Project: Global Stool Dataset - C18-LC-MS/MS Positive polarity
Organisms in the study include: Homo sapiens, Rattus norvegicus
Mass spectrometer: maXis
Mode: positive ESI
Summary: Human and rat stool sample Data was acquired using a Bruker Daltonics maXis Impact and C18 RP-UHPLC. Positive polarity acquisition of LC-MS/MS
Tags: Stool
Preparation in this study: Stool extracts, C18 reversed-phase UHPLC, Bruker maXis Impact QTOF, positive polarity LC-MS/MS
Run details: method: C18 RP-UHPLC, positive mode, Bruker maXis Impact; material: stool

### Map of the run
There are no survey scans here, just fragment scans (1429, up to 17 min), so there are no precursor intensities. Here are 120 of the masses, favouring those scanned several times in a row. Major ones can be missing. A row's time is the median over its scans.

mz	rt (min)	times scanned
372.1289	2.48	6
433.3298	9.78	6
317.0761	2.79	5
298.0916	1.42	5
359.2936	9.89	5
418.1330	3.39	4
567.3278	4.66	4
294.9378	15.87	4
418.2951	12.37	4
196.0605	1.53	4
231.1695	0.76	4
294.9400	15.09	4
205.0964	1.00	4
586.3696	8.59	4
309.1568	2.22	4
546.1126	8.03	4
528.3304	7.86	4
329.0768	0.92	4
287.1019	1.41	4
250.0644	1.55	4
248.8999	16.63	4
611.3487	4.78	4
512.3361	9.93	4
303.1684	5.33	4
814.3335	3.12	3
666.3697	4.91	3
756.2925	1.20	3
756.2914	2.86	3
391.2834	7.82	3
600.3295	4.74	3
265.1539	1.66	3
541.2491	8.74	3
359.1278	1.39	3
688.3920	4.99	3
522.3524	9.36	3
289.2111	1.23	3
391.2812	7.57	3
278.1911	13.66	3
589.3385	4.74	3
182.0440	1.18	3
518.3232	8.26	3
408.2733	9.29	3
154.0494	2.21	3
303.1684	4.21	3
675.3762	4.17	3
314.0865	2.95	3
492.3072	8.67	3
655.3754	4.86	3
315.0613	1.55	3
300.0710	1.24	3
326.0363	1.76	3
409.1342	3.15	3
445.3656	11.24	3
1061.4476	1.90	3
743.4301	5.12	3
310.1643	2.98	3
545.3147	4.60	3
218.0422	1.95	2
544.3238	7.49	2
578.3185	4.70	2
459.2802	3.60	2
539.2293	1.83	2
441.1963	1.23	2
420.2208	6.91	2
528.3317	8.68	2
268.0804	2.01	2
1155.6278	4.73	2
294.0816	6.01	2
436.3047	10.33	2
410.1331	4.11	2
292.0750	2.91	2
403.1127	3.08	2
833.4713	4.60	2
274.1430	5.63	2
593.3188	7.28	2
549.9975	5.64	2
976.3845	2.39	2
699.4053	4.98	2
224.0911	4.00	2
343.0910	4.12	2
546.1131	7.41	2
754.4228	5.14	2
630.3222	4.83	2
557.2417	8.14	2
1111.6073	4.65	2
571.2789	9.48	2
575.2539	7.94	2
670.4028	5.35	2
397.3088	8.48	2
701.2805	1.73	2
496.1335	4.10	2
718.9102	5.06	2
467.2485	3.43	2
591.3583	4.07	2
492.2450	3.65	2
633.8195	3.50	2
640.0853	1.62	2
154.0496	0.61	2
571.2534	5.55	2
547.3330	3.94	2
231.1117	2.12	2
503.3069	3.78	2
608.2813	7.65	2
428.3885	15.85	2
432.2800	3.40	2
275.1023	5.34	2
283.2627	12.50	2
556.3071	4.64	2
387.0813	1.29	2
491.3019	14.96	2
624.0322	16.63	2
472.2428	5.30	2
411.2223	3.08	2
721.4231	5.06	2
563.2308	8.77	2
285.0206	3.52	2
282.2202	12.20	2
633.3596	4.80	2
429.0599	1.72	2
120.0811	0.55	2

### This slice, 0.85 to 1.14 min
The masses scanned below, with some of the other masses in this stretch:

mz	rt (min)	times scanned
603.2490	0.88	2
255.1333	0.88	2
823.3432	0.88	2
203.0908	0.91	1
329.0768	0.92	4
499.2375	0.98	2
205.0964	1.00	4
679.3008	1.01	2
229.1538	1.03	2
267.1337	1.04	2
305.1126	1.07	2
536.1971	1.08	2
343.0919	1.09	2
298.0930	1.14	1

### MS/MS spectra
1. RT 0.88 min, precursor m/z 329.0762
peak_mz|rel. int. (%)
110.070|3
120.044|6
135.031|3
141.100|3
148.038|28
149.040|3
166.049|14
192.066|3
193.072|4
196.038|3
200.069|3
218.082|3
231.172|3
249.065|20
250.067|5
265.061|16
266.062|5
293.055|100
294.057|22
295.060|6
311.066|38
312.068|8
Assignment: Ion C16H13N2O6+, likely [M+H]+ of C16H12N2O6; structure open. Estimated probability 0.84.
Candidates for C16H12N2O6 [M+H]+, with the chance of each:
- 23% O=C(O)c1cccc(N=CC=Nc2cccc(C(=O)O)c2O)c1O
- 4% 2-[[2-(2-carboxyanilino)-2-oxoacetyl]amino]benzoic acid, O=C(Nc1ccccc1C(=O)O)C(=O)Nc1ccccc1C(=O)O
- 4% O=C(O)c1ccc(N=CC=Nc2ccc(C(=O)O)c(O)c2)cc1O
- 69% none of these
Peaks:
- 311.066 C16H11N2O5+ (H2O lost)
- 293.055 C16H9N2O4+ (2 H2O lost)
- 265.061 C15H9N2O3+ (CH2O2 + H2O lost)
- 249.065 C15H9N2O2+ (CH4O4 lost)
- 166.049 C8H8NO3+
- 148.038 C8H6NO2+
- 120.044 C7H6NO+

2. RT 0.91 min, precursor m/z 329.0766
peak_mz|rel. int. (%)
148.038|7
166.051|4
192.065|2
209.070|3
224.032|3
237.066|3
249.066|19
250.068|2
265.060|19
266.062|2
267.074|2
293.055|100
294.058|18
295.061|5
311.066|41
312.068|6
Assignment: Ion C16H13N2O6+, likely [M+H]+ of C16H12N2O6; structure open. Estimated probability 0.98.
Candidates for C16H12N2O6 [M+H]+, with the chance of each:
- 11% Actinocin, Cc1c2oc3c(C)ccc(C(=O)O)c3nc-2c(C(=O)O)c(N)c1=O
- 89% none of these
Peaks:
- 311.066 C16H11N2O5+ (H2O lost)
- 293.055 C16H9N2O4+ (2 H2O lost)
- 265.060 C15H9N2O3+ (CH2O2 + H2O lost)
- 249.066 C15H9N2O2+ (CH4O4 lost)
- 166.051 C8H8NO3+
- 148.038 C8H6NO2+

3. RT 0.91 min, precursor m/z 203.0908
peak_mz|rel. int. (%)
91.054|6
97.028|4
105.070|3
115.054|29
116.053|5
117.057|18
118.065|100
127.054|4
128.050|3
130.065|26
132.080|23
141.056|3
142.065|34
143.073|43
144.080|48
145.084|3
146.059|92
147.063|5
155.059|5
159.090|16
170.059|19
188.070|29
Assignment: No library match. Tentative formulas, best first: C10H11N4O+, score 0.17. Small ions: 130.065 C9H8N+, 118.065 C8H8N+, 115.054 C9H7+. Often a marker: 130.065 (indole methylene); isomers are possible.

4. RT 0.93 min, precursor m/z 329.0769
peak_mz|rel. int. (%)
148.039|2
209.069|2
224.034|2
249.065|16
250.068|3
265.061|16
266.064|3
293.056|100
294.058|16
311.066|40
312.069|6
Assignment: Ion C16H13N2O6+, likely [M+H]+ of C16H12N2O6; structure open. Estimated probability 0.98.
Candidates for C16H12N2O6 [M+H]+, with the chance of each:
- 11% Actinocin, Cc1c2oc3c(C)ccc(C(=O)O)c3nc-2c(C(=O)O)c(N)c1=O
- 89% none of these
Peaks:
- 311.066 C16H11N2O5+ (H2O lost)
- 293.056 C16H9N2O4+ (2 H2O lost)
- 265.061 C15H9N2O3+ (CH2O2 + H2O lost)
- 249.065 C15H9N2O2+ (CH4O4 lost)

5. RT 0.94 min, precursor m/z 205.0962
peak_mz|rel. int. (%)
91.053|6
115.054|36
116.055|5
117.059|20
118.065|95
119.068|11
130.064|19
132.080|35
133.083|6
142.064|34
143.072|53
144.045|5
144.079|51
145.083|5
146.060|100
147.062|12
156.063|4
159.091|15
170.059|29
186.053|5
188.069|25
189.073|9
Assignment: Level 2: Tryptophan | C11H12N2O2 | [M+H]+ | OC(=O)C(N)Cc1c[nH]c2ccccc12.
Peaks:
- 188.069 C11H10NO2+ (NH3 lost)
- 170.059 C11H8NO+ (H2O + NH3 lost)
- 159.091 C10H11N2+ tryptophan immonium
- 146.060 C9H8NO+ (C2H5NO lost)
- 144.079 C10H10N+ (CH3NO2 lost)
- 142.064 C10H8N+ (CH5NO2 lost)
- 132.080 C9H10N+ (C2H3NO2 lost)
- 130.064 C9H8N+ indolylmethyl (quinolinium)
- 118.065 C8H8N+ (C3H5NO2 lost)
- 115.054 C9H7+ (C2H6N2O2 lost)
- 91.053 C7H7+

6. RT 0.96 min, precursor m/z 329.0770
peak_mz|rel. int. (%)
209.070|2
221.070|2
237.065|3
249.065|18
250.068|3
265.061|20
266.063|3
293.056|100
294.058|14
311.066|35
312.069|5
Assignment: Ion C16H13N2O6+, likely [M+H]+ of C16H12N2O6; structure open. Estimated probability 0.98.
Candidates for C16H12N2O6 [M+H]+, with the chance of each:
- 11% Actinocin, Cc1c2oc3c(C)ccc(C(=O)O)c3nc-2c(C(=O)O)c(N)c1=O
- 89% none of these
Peaks:
- 311.066 C16H11N2O5+ (H2O lost)
- 293.056 C16H9N2O4+ (2 H2O lost)
- 265.061 C15H9N2O3+ (CH2O2 + H2O lost)
- 249.065 C15H9N2O2+ (CH4O4 lost)

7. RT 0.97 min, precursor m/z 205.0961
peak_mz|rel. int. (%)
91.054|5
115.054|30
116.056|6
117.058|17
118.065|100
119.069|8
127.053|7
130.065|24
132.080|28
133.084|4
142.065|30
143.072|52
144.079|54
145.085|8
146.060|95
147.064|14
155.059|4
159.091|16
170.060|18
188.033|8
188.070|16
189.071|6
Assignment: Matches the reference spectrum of Tryptophan. Formula C11H12N2O2, ion [M+H]+, structure NC(Cc1c[nH]c2ccccc12)C(=O)O.
Peaks:
- 188.070 C11H10NO2+ (NH3 lost)
- 170.060 C11H8NO+ (H2O + NH3 lost)
- 159.091 C10H11N2+ tryptophan immonium
- 146.060 C9H8NO+ (C2H5NO lost)
- 144.079 C10H10N+ (CH3NO2 lost)
- 142.065 C10H8N+ (CH5NO2 lost)
- 132.080 C9H10N+ (C2H3NO2 lost)
- 130.065 C9H8N+ indolylmethyl (quinolinium)
- 127.053 C10H7+ (CH6N2O2 lost)
- 118.065 C8H8N+ (C3H5NO2 lost)
- 115.054 C9H7+ (C2H6N2O2 lost)
- 91.054 C7H7+

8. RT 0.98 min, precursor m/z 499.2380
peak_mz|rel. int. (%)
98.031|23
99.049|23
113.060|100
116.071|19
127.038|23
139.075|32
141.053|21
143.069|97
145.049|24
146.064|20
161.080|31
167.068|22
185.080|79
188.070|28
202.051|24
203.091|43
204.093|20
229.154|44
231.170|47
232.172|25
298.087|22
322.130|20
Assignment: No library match. No confident formula. Small ions: 116.071 C5H10NO2+.

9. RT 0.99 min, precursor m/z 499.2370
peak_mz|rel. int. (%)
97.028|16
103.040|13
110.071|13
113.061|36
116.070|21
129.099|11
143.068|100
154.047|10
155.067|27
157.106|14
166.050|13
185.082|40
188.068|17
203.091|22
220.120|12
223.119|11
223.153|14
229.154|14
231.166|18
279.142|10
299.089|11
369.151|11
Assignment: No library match. No confident formula. Small ions: 116.070 C5H10NO2+, 113.061 C6H9O2+.

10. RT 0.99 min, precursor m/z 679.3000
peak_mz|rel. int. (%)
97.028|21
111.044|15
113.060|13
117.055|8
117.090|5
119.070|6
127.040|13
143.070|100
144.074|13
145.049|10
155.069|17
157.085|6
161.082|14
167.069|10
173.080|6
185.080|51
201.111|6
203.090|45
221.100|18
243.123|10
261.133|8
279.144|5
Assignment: Tentative composition C27H51O19+. Estimated probability 0.85.
Peaks:
- 279.144 C12H23O7+
- 261.133 C12H21O6+
- 243.123 C12H19O5+
- 221.100 C9H17O6+
- 203.090 C9H15O5+
- 201.111 C10H17O4+
- 185.080 C9H13O4+
- 173.080 C8H13O4+
- 167.069 C9H11O3+
- 161.082 C7H13O4+
- 157.085 C8H13O3+
- 155.069 C8H11O3+
- 145.049 C6H9O4+
- 143.070 C7H11O3+
- 127.040 C6H7O3+
- 119.070 C5H11O3+
- 117.090 C6H13O2+
- 117.055 C5H9O3+
- 113.060 C6H9O2+
- 111.044 C6H7O2+
- 97.028 C5H5O2+

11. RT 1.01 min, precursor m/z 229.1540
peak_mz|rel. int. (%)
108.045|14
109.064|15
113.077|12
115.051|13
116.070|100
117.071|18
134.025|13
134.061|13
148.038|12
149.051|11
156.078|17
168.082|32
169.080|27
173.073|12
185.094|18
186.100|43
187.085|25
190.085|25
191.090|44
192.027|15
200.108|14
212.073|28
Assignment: Tentative composition C11H21N2O3+. A better scan would help confirm this.

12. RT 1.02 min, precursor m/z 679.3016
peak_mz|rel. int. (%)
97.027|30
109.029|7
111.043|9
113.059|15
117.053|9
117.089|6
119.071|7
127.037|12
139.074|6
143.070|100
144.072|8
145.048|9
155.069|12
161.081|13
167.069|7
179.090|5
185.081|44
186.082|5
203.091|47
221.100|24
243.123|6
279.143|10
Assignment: Tentative composition C27H51O19+. Estimated probability 0.85.
Peaks:
- 279.143 C12H23O7+
- 243.123 C12H19O5+
- 221.100 C9H17O6+
- 203.091 C9H15O5+
- 185.081 C9H13O4+
- 179.090 C7H15O5+
- 167.069 C9H11O3+
- 161.081 C7H13O4+
- 155.069 C8H11O3+
- 145.048 C6H9O4+
- 143.070 C7H11O3+
- 139.074 C8H11O2+
- 127.037 C6H7O3+
- 119.071 C5H11O3+
- 117.089 C6H13O2+
- 117.053 C5H9O3+
- 113.059 C6H9O2+
- 111.043 C6H7O2+
- 109.029 C6H5O2+
- 97.027 C5H5O2+

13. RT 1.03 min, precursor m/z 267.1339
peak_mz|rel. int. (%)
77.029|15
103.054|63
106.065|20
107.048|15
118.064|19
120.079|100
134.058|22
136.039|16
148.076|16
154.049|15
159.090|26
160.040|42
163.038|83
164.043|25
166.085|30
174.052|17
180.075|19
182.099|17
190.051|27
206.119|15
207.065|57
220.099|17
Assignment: Tentative composition C13H19N2O4+. A better scan would help confirm this. Estimated probability 0.73.
Peaks:
- 207.065 C11H11O4+ (C2H8N2 lost)
- 190.051 C10H8NO3+
- 166.085 C9H12NO2+
- 163.038 C9H7O3+
- 159.090 C10H11N2+
- 154.049 C7H8NO3+
- 148.076 C9H10NO+
- 136.039 C7H6NO2+
- 134.058 C8H8NO+
- 120.079 C8H10N+
- 118.064 C8H8N+
- 107.048 C7H7O+
- 106.065 C7H8N+
- 103.054 C8H7+

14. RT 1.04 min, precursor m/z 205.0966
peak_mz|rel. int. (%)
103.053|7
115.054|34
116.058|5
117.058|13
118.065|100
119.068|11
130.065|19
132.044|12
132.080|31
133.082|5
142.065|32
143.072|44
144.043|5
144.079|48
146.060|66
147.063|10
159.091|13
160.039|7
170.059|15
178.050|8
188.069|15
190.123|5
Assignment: [M+H]+, C11H12N2O2, NC(Cc1c[nH]c2ccccc12)C(=O)O, Tryptophan [level 2] Isomers are not excluded.
Peaks:
- 188.069 C11H10NO2+ (NH3 lost)
- 170.059 C11H8NO+ (H2O + NH3 lost)
- 159.091 C10H11N2+ tryptophan immonium
- 146.060 C9H8NO+ (C2H5NO lost)
- 144.079 C10H10N+ (CH3NO2 lost)
- 142.065 C10H8N+ (CH5NO2 lost)
- 132.080 C9H10N+ (C2H3NO2 lost)
- 130.065 C9H8N+ indolylmethyl (quinolinium)
- 118.065 C8H8N+ (C3H5NO2 lost)
- 115.054 C9H7+ (C2H6N2O2 lost)

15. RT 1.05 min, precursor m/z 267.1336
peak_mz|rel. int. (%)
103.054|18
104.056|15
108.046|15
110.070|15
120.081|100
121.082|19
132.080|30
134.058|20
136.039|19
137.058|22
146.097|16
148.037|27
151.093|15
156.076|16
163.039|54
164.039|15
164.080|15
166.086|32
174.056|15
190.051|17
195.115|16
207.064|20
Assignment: Ion C13H19N2O4+, likely [M+H]+ of C13H18N2O4; structure open. A better scan would help confirm this. Estimated probability 0.71.
Peaks:
- 207.064 C11H11O4+ (C2H8N2 lost)
- 166.086 C9H12NO2+
- 163.039 C9H7O3+
- 148.037 C8H6NO2+
- 146.097 C10H12N+
- 137.058 C8H9O2+
- 136.039 C7H6NO2+
- 134.058 C8H8NO+
- 132.080 C9H10N+
- 120.081 C8H10N+
- 103.054 C8H7+

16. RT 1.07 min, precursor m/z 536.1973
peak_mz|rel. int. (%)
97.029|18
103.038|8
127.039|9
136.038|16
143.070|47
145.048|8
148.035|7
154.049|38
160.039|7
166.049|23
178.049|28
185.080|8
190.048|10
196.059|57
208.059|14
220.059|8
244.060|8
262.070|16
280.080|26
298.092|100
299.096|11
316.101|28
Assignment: Tentative composition C22H34NO14+. Estimated probability 0.65.
Peaks:
- 316.101 C13H18NO8+
- 298.092 C13H16NO7+
- 280.080 C13H14NO6+
- 262.070 C13H12NO5+
- 244.060 C13H10NO4+
- 220.059 C11H10NO4+
- 208.059 C10H10NO4+
- 196.059 C9H10NO4+
- 190.048 C10H8NO3+
- 185.080 C9H13O4+
- 178.049 C9H8NO3+
- 166.049 C8H8NO3+
- 160.039 C9H6NO2+
- 154.049 C7H8NO3+
- 145.048 C6H9O4+
- 143.070 C7H11O3+
- 136.038 C7H6NO2+
- 127.039 C6H7O3+
- 103.038 C4H7O3+
- 97.029 C5H5O2+

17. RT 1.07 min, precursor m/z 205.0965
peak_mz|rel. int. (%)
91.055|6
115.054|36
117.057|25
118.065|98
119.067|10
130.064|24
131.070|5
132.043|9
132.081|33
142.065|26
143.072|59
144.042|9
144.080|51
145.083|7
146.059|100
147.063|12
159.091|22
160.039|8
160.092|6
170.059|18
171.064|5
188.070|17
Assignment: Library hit: Tryptophan; C11H12N2O2; [M+H]+; NC(Cc1c[nH]c2ccccc12)C(=O)O. A positional isomer or stereoisomer could give the same spectrum.
Peaks:
- 188.070 C11H10NO2+ (NH3 lost)
- 170.059 C11H8NO+ (H2O + NH3 lost)
- 159.091 C10H11N2+ tryptophan immonium
- 146.059 C9H8NO+ (C2H5NO lost)
- 144.080 C10H10N+ (CH3NO2 lost)
- 142.065 C10H8N+ (CH5NO2 lost)
- 132.081 C9H10N+ (C2H3NO2 lost)
- 130.064 C9H8N+ indolylmethyl (quinolinium)
- 118.065 C8H8N+ (C3H5NO2 lost)
- 115.054 C9H7+ (C2H6N2O2 lost)
- 91.055 C7H7+

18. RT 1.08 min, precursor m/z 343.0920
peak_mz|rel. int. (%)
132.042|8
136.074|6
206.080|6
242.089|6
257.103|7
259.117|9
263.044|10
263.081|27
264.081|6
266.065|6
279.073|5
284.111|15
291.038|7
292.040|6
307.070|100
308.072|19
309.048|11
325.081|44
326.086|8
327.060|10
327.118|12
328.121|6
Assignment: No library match. Tentative formulas, best first: C12H20N2NaO6S+, score 0.09. Neutral losses: H2O to 325.081, 2 H2O to 307.070.

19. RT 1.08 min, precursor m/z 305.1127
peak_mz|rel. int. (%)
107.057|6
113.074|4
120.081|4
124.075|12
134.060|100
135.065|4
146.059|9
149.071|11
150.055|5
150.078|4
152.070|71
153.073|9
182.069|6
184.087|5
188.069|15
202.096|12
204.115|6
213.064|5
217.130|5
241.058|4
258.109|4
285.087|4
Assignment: [M+H]+ of C15H16N2O5; probably 2-(3-carboxypropanoylamino)-3-indol-3-ylpropanoic acid, O=C(O)CCC(=O)NC(Cc1c[nH]c2ccccc12)C(=O)O or a near isomer. A better scan would help confirm this. Estimated probability 0.73.
Candidates for C15H16N2O5 [M+H]+, with the chance of each:
- 40% 2-(3-carboxypropanoylamino)-3-indol-3-ylpropanoic acid, O=C(O)CCC(=O)NC(Cc1c[nH]c2ccccc12)C(=O)O
- 4% CC(=O)OCC(=O)NC(Cc1c[nH]c2ccccc12)C(=O)O
- 56% none of these
Peaks:
- 213.064 C12H9N2O2+ (C3H8O3 lost)
- 188.069 C11H10NO2+
- 152.070 C8H10NO2+
- 150.055 C8H8NO2+
- 149.071 C8H9N2O+
- 146.059 C9H8NO+
- 134.060 C8H8NO+
- 124.075 C7H10NO+

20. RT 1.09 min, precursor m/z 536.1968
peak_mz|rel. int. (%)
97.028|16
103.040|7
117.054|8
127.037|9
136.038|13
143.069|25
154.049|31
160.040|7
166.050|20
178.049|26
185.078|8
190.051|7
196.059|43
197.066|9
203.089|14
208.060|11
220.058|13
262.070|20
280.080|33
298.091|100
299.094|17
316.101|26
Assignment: Ion C22H34NO14+, likely [M+H]+ of C22H33NO14; structure open. Estimated probability 0.84.
Peaks:
- 316.101 C13H18NO8+
- 298.091 C13H16NO7+
- 280.080 C13H14NO6+
- 262.070 C13H12NO5+
- 220.058 C11H10NO4+
- 208.060 C10H10NO4+
- 203.089 C9H15O5+
- 196.059 C9H10NO4+
- 190.051 C10H8NO3+
- 185.078 C9H13O4+
- 178.049 C9H8NO3+
- 166.050 C8H8NO3+
- 160.040 C9H6NO2+
- 154.049 C7H8NO3+
- 143.069 C7H11O3+
- 136.038 C7H6NO2+
- 127.037 C6H7O3+
- 117.054 C5H9O3+
- 97.028 C5H5O2+

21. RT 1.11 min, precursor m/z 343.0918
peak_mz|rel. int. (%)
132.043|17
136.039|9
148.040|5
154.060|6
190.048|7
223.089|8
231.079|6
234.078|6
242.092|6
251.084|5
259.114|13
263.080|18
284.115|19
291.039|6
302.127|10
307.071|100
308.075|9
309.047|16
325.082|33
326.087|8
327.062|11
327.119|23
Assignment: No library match. No confident formula. Neutral losses: H2O to 325.082, 2 H2O to 307.071.

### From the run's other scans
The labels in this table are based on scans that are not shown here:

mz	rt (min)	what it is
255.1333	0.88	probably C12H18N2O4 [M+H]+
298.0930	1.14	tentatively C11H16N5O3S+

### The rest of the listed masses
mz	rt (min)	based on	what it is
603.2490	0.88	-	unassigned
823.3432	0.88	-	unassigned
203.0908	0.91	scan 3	unassigned
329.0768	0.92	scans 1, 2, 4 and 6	probably C16H12N2O6 [M+H]+
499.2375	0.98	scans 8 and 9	unassigned
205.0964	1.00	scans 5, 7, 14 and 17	putatively Tryptophan, C11H12N2O2 [M+H]+
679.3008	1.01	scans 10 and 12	tentatively C27H51O19+
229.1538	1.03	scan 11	tentatively C11H21N2O3+
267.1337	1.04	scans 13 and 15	probably C13H18N2O4 [M+H]+
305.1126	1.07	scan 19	likely 2-(3-carboxypropanoylamino)-3-indol-3-ylpropanoic acid or an isomer, C15H16N2O5 [M+H]+
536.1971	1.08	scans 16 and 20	probably C22H33NO14 [M+H]+
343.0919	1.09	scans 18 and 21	unassigned